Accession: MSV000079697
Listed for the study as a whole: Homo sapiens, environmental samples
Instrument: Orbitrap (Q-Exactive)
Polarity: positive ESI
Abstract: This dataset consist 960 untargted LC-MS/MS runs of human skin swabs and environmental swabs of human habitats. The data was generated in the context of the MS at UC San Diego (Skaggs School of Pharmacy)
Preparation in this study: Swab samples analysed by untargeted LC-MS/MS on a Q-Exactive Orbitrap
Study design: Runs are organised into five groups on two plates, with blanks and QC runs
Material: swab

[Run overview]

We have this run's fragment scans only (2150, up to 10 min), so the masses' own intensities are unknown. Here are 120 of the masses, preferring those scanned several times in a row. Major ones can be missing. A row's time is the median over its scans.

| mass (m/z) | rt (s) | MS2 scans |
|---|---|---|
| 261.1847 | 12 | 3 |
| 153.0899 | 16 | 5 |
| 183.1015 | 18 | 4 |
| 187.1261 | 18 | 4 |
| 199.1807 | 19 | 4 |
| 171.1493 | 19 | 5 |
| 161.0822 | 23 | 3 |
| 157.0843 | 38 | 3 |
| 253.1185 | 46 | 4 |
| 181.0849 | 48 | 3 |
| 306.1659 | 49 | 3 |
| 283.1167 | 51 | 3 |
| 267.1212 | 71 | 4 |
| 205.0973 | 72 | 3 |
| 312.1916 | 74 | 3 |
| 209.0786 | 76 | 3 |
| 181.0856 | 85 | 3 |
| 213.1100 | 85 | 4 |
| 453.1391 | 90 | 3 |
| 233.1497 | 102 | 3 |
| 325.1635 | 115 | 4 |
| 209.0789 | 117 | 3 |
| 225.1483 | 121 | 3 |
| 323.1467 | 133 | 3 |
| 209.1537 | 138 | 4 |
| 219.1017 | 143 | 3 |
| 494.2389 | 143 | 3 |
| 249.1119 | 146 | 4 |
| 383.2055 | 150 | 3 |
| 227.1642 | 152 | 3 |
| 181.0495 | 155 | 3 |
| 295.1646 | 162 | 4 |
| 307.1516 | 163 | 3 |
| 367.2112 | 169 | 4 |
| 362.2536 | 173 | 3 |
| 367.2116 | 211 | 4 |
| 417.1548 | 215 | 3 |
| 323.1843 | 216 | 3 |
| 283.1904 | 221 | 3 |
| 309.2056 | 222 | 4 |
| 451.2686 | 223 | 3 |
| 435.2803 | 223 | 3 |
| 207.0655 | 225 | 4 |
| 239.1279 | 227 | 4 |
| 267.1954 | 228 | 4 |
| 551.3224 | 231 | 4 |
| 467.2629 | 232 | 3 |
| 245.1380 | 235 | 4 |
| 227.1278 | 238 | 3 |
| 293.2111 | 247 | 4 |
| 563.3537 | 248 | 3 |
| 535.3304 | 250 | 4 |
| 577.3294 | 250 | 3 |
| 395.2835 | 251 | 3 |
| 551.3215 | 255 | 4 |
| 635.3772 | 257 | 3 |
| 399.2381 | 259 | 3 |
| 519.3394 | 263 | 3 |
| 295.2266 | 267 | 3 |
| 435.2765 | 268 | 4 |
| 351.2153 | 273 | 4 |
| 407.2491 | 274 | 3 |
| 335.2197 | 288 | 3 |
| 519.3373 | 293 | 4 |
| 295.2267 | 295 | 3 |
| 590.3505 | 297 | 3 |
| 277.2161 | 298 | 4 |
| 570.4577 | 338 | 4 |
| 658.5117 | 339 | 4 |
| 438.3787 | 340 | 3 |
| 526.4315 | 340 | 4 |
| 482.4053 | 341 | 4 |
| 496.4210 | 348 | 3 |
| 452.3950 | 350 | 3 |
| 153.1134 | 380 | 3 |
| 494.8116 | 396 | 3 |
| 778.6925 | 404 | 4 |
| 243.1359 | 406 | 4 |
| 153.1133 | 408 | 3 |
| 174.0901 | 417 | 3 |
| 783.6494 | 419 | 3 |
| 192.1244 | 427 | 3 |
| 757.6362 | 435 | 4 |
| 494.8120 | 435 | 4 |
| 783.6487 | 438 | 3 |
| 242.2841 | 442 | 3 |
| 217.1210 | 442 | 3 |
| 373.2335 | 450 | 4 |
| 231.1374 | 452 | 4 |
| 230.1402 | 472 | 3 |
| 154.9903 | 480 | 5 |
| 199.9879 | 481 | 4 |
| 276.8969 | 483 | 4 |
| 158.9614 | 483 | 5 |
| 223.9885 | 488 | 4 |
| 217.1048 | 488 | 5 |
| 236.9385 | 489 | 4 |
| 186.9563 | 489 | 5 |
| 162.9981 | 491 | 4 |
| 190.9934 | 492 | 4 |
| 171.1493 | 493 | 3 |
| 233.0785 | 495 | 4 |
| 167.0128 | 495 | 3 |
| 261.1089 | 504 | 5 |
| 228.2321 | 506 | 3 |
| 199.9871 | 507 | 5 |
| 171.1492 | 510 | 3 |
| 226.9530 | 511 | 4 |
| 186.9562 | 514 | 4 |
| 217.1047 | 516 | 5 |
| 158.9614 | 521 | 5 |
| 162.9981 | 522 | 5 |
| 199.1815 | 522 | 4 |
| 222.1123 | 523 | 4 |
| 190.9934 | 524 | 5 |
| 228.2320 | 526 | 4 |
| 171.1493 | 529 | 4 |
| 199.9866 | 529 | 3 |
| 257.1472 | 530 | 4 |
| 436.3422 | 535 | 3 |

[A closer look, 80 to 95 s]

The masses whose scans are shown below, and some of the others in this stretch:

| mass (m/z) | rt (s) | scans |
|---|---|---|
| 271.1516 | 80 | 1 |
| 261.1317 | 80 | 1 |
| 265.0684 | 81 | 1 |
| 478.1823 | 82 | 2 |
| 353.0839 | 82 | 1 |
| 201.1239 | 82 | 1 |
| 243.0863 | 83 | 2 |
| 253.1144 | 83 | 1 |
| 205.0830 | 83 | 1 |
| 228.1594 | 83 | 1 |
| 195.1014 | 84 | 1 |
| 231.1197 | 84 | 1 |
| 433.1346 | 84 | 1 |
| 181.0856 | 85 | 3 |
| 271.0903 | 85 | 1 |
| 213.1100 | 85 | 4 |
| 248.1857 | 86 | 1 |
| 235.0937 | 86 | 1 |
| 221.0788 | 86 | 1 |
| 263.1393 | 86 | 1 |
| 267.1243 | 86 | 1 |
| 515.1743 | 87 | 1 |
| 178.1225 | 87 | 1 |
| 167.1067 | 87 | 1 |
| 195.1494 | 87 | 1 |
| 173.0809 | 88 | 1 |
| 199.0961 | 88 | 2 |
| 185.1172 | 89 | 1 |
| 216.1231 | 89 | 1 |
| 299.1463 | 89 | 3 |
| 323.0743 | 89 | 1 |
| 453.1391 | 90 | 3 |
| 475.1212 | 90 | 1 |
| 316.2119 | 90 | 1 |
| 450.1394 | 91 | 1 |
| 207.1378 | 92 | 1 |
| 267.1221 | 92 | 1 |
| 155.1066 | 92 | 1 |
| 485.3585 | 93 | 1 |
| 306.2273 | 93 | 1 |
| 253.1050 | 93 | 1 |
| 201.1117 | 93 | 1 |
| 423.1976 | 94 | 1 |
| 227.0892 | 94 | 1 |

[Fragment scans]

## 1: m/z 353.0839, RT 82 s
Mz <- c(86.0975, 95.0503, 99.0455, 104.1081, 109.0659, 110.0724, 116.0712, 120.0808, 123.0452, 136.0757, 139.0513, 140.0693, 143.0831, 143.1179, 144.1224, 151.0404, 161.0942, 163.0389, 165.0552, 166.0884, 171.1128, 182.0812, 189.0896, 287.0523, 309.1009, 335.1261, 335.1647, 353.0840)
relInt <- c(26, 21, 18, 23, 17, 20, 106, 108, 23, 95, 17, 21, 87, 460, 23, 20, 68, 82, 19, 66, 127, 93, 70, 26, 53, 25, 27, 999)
Fragments with one fitting formula: 171.1128 C8H15N2O2+, 143.1179 C7H15N2O+, 136.0757 C8H10NO+, 120.0808 C8H10N+, 116.0712 C5H10NO2+. Possible markers: 136.0757 (tyrosine immonium), 120.0808 (phenylalanine immonium). Formula: undetermined. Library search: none.

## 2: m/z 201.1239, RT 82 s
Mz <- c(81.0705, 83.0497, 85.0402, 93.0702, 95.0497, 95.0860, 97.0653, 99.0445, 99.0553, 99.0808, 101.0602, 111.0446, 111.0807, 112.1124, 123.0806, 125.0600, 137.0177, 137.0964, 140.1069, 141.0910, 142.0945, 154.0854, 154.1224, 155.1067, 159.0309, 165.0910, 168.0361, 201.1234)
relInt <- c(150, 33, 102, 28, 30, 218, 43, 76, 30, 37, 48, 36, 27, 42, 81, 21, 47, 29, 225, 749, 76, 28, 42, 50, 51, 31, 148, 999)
Assigned product ions: 141.0910 C8H13O2+, 140.1069 C8H14NO+, 95.0860 C7H11+. Ion C9H17N2O3+, likely [M+H]+ of C9H16N2O3; structure open. (p = 0.71)

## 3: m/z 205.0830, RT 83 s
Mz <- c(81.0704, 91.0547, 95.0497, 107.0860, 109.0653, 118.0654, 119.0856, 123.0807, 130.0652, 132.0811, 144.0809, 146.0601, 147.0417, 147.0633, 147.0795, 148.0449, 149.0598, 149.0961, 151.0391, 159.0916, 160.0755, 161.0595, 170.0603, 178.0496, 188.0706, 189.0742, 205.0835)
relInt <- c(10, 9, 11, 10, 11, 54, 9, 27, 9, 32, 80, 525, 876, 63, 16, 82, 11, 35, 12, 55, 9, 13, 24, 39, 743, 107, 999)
Ion formula probably C10H14NaO3+.

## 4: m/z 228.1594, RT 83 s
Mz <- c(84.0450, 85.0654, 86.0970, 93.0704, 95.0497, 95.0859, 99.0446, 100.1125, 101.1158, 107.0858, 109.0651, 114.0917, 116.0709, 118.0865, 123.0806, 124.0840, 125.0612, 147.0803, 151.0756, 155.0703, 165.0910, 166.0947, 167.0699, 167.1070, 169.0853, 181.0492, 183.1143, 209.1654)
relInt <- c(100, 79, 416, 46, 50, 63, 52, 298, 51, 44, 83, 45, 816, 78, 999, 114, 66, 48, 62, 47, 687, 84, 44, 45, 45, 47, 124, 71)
Ion C12H22NO3+, likely [M+H]+ of C12H21NO3; structure open. (p = 0.75)

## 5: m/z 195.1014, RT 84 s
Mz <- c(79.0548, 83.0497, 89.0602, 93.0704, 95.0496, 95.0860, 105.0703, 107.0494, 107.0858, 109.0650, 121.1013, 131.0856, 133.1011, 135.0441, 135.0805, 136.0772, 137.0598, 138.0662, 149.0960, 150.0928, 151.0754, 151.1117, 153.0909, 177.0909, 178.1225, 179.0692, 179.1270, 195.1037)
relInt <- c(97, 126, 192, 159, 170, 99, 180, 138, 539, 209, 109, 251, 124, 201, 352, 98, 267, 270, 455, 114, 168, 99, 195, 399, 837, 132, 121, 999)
Mass differences fit H2O to 177.0909, C2H2O to 153.0909, CH2O2 to 149.0960, CH2O2 + H2O to 131.0856. Fragments with one fitting formula: 149.0960 C10H13O+, 138.0662 C6H8N3O+, 131.0856 C10H11+, 109.0650 C7H9O+, 107.0858 C8H11+. Formula: undetermined. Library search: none.

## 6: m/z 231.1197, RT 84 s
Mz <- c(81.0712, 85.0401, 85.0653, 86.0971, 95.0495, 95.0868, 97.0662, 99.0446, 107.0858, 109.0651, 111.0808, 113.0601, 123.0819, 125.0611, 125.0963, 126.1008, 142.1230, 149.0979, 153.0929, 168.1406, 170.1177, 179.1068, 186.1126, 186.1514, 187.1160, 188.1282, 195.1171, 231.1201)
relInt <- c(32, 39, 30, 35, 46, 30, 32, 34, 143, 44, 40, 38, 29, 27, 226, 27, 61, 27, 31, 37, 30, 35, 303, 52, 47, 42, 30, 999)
Fragments with one fitting formula: 107.0858 C8H11+. Formula: undetermined. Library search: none.

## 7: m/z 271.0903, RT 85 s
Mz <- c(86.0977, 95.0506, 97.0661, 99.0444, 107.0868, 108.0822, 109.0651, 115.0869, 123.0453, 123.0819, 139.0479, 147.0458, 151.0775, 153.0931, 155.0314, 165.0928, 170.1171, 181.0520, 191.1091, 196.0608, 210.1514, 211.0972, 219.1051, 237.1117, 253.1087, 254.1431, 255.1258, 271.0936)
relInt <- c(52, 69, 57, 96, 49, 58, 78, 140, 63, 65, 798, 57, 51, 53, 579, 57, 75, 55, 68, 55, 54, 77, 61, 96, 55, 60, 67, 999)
Mass differences fit C5H8O4 to 139.0479. Fragments with one fitting formula: 115.0869 C5H11N2O+, 99.0444 C5H7O2+. Formula: undetermined. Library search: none.

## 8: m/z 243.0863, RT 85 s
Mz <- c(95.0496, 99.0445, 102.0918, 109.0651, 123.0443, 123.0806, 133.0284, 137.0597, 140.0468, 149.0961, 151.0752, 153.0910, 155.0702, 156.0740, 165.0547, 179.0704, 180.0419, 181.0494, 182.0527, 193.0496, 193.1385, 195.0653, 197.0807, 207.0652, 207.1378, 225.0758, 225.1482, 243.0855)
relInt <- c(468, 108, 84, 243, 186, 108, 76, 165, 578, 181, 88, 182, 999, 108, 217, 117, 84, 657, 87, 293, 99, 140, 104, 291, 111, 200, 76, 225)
Mass differences fit H2O to 225.0758, 2 H2O to 207.0652, CH2O2 to 197.0807, CH2O2 + H2O to 179.0704. Tentatively 2,3-dihydroxy-1-(4-hydroxy-3,5-dimethoxyphenyl)propan-1-one, COc1cc(C(=O)C(O)CO)cc(OC)c1O (C11H14O6, [M+H]+). (p = 0.60).
Ranked candidates for C11H14O6 [M+H]+: 2,3-dihydroxy-1-(4-hydroxy-3,5-dimethoxyphenyl)propan-1-one, COc1cc(C(=O)C(O)CO)cc(OC)c1O (0.60) | methyl 2-hydroxy-2-(4-hydroxy-3,5-dimethoxyphenyl)acetate, COC(=O)C(O)c1cc(OC)c(O)c(OC)c1 (0.03) | something else (0.37)

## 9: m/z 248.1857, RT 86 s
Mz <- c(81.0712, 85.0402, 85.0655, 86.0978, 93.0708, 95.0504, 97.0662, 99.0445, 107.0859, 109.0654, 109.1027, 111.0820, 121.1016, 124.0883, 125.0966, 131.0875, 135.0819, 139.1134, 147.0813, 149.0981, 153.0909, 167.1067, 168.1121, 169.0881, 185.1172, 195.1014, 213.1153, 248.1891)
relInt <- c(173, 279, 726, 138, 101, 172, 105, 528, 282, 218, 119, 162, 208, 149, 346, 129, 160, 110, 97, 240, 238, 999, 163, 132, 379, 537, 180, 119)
Assigned ions: 167.1067 C10H15O2+, 85.0655 C5H9O+. Ion C12H26NO4+, likely [M+NH4]+ of C12H22O4; structure open. (p = 0.83)

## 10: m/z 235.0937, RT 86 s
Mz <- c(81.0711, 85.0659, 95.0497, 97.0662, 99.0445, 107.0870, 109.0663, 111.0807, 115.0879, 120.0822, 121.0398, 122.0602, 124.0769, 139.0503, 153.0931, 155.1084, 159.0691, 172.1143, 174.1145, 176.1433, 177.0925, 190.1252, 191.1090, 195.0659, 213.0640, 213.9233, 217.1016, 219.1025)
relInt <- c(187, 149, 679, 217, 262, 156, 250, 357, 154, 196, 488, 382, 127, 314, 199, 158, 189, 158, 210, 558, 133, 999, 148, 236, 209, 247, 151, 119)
Fragments with one fitting formula: 111.0807 C7H11O+, 99.0445 C5H7O2+, 95.0497 C6H7O+. Formula: undetermined. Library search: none.

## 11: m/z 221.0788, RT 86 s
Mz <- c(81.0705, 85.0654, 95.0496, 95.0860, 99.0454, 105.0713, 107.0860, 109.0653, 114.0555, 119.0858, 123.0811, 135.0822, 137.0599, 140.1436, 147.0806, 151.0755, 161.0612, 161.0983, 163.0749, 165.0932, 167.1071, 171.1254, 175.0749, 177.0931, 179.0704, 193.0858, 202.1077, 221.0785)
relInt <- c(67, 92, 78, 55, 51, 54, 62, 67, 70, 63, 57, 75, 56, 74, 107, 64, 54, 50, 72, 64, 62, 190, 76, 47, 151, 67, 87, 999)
Ion formula probably C10H14NaO4+. This scan alone may not settle the call.

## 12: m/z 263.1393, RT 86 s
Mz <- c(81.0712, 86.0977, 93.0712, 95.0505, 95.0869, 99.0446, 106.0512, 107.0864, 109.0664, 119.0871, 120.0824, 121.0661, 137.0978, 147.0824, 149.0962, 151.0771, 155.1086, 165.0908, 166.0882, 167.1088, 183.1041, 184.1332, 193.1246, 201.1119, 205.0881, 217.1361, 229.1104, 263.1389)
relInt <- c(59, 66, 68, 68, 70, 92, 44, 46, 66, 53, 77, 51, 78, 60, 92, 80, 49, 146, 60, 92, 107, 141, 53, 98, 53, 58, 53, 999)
Assigned ions: 165.0908 C10H13O2+, 99.0446 C5H7O2+. Ion formula probably C14H19N2O3+.

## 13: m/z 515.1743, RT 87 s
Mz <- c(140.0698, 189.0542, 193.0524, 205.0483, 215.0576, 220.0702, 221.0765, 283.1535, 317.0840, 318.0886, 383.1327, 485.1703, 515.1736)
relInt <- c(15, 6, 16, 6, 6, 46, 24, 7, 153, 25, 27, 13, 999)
Mass differences fit C5H8O4 to 383.1327. Assigned product ions: 317.0840 C11H18NaO9+, 283.1535 C15H23O5+. Ion C21H32NaO13+, likely [M+Na]+ of C21H32O13; structure open. (p = 0.83)

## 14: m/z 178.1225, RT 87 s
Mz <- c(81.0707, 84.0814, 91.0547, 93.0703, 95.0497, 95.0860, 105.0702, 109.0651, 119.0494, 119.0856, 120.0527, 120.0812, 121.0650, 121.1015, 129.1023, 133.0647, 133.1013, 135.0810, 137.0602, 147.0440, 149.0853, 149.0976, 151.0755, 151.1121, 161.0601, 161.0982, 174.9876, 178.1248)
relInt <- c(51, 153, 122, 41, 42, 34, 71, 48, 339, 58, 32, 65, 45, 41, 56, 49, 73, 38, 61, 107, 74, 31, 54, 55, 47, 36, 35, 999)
Mass differences fit HCN to 151.1121, CH3NO to 133.1013, C2H7N to 133.0647, C3H9N to 119.0494. Fragments with one fitting formula: 133.1013 C10H13+, 120.0812 C8H10N+, 105.0702 C8H9+, 91.0547 C7H7+, 84.0814 C5H10N+. Possible markers: 120.0812 (phenylalanine immonium), 91.0547 (benzyl or tropylium), 84.0814 (lysine or pipecolate immonium). Candidate ion formulas, none certain: C11H16NO+, score 0.69. The first would be C11H15NO as [M+H]+. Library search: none.

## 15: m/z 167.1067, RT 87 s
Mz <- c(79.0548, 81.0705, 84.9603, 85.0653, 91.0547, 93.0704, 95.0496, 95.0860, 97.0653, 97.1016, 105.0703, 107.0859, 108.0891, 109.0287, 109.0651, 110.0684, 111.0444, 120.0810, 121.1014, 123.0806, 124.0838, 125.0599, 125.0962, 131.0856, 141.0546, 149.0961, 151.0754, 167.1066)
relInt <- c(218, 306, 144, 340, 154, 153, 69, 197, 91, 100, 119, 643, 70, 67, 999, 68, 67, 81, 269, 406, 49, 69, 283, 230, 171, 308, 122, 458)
Ion formula C10H15O2+; adduct and structure open. (p = 1.00)

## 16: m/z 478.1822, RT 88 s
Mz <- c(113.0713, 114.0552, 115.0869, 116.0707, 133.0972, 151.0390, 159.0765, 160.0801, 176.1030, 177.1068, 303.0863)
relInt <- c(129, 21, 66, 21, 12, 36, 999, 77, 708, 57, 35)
Fragments with one fitting formula: 159.0765 C6H11N2O3+, 115.0869 C5H11N2O+, 113.0713 C5H9N2O+. Formula: undetermined. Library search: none.

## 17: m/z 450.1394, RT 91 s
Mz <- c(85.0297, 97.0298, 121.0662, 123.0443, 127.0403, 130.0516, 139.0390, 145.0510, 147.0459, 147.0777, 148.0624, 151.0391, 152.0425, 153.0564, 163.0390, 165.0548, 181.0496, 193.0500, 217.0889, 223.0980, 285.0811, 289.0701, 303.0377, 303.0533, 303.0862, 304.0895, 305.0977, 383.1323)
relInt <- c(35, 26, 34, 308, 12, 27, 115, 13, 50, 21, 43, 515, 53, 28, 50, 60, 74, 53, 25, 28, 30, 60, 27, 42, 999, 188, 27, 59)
Peaks explained: 303.0862 C16H15O6+, 151.0391 C8H7O3+, 139.0390 C7H7O3+, 123.0443 C7H7O2+. Ion formula probably C21H24NO10+. (p = 0.52)

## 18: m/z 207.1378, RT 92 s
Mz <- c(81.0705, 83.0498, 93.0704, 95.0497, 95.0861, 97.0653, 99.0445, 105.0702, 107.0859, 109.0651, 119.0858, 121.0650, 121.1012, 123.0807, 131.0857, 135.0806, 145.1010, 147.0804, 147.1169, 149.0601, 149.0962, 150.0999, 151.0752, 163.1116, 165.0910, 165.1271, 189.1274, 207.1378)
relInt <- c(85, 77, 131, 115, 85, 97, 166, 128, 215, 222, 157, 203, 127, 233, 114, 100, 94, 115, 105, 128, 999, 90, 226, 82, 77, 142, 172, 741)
Ion formula C13H19O2+; adduct and structure open. (p = 1.00)

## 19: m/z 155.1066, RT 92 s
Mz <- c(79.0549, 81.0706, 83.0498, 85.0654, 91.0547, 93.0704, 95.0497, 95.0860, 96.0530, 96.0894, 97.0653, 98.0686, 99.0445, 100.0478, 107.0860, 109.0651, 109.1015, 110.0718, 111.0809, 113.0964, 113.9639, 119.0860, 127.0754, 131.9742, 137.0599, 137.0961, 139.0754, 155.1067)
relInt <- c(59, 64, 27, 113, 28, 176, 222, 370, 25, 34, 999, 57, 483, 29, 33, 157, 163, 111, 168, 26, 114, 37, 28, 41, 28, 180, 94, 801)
Ion formula C9H15O2+; adduct and structure open. May be an in-source fragment. (p = 1.00)

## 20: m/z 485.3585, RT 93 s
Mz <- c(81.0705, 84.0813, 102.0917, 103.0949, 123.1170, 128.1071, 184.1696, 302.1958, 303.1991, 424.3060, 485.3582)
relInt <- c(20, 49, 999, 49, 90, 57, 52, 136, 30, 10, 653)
Likely CC1(C)CC(OC(=O)CCC(=O)OC2CC(C)(C)N(CCO)C(C)(C)C2)CC(C)(C)N1CCO (C26H48N2O6, [M+H]+). (p = 0.72).
Ranked candidates for C26H48N2O6 [M+H]+: CC1(C)CC(OC(=O)CCC(=O)OC2CC(C)(C)N(CCO)C(C)(C)C2)CC(C)(C)N1CCO (0.72) | CCON1C(C)(C)CC(OC(=O)CCC(=O)OC2CC(C)(C)N(OCC)C(C)(C)C2)CC1(C)C (0.04) | something else (0.24)

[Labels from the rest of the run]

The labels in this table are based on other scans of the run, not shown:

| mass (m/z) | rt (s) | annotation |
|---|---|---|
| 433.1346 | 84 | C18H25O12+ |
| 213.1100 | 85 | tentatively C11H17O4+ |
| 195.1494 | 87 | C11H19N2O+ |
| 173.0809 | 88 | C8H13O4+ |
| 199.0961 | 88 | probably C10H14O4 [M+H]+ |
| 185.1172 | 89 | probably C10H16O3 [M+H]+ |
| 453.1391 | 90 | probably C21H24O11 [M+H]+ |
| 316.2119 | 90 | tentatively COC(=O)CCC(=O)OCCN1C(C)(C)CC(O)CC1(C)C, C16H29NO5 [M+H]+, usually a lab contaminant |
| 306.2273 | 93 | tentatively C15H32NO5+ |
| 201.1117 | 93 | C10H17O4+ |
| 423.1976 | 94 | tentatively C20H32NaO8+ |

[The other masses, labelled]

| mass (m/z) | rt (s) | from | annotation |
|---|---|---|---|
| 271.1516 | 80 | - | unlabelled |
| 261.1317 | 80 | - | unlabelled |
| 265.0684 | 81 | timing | probably [M+Na]+ of the molecule that gives 243.0863 (C11H14O6) |
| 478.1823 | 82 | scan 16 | unlabelled |
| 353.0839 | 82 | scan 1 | unlabelled |
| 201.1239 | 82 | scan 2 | probably C9H16N2O3 [M+H]+ |
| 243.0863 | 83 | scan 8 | tentatively 2,3-dihydroxy-1-(4-hydroxy-3,5-dimethoxyphenyl)propan-1-one, C11H14O6 [M+H]+ |
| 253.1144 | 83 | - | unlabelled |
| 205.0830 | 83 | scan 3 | tentatively C10H14NaO3+ |
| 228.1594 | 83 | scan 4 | probably C12H21NO3 [M+H]+ |
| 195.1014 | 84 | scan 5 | unlabelled |
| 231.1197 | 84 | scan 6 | unlabelled |
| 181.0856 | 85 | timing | probably [M+H-H2O]+ of the molecule that gives 199.0961 (C10H14O4) |
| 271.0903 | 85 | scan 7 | unlabelled |
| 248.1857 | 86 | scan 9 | probably C12H22O4 [M+NH4]+ |
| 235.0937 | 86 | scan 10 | unlabelled |
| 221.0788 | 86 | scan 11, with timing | probably [M+Na]+ of the molecule that gives 199.0961 (C10H14O4) |
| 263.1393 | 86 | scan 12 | tentatively C14H19N2O3+ |
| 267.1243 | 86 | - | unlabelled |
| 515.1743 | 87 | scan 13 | probably C21H32O13 [M+Na]+ |
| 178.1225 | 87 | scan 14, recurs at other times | unlabelled (perhaps background, or a peak's tail) |
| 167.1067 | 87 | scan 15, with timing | probably [M+H-H2O]+ of the molecule that gives 185.1172 (C10H16O3) |
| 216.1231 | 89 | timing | probably [M+NH4]+ of the molecule that gives 199.0961 (C10H14O4) |
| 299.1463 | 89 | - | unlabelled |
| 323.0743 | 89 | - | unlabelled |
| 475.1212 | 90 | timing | probably [M+Na]+ of the molecule that gives 453.1391 (C21H24O11) |
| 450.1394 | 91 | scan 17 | tentatively C21H24NO10+ |
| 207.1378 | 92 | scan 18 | C13H19O2+ |
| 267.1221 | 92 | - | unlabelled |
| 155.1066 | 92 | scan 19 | C9H15O2+ |
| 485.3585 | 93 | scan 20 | likely CC1(C)CC(OC(=O)CCC(=O)OC2CC(C)(C)N(CCO)C(C)(C)C2)CC(C)(C)N1CCO, C26H48N2O6 [M+H]+, usually a lab contaminant |
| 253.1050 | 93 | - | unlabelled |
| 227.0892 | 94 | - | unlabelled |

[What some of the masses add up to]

- At 83 s, 2 masses probably come from one molecule, tentatively 2,3-dihydroxy-1-(4-hydroxy-3,5-dimethoxyphenyl)propan-1-one (C11H14O6): 243.0863 [M+H]+ and 265.0684 [M+Na]+.
- At 88 s, 4 masses probably come from one molecule, C10H14O4: 199.0961 [M+H]+, 221.0788 [M+Na]+, 216.1231 [M+NH4]+ and 181.0856 [M+H-H2O]+.
- At 89 s, 2 masses probably come from one molecule, C10H16O3: 185.1172 [M+H]+ and 167.1067 [M+H-H2O]+.
- At 90 s, 2 masses probably come from one molecule, C21H24O11: 453.1391 [M+H]+ and 475.1212 [M+Na]+.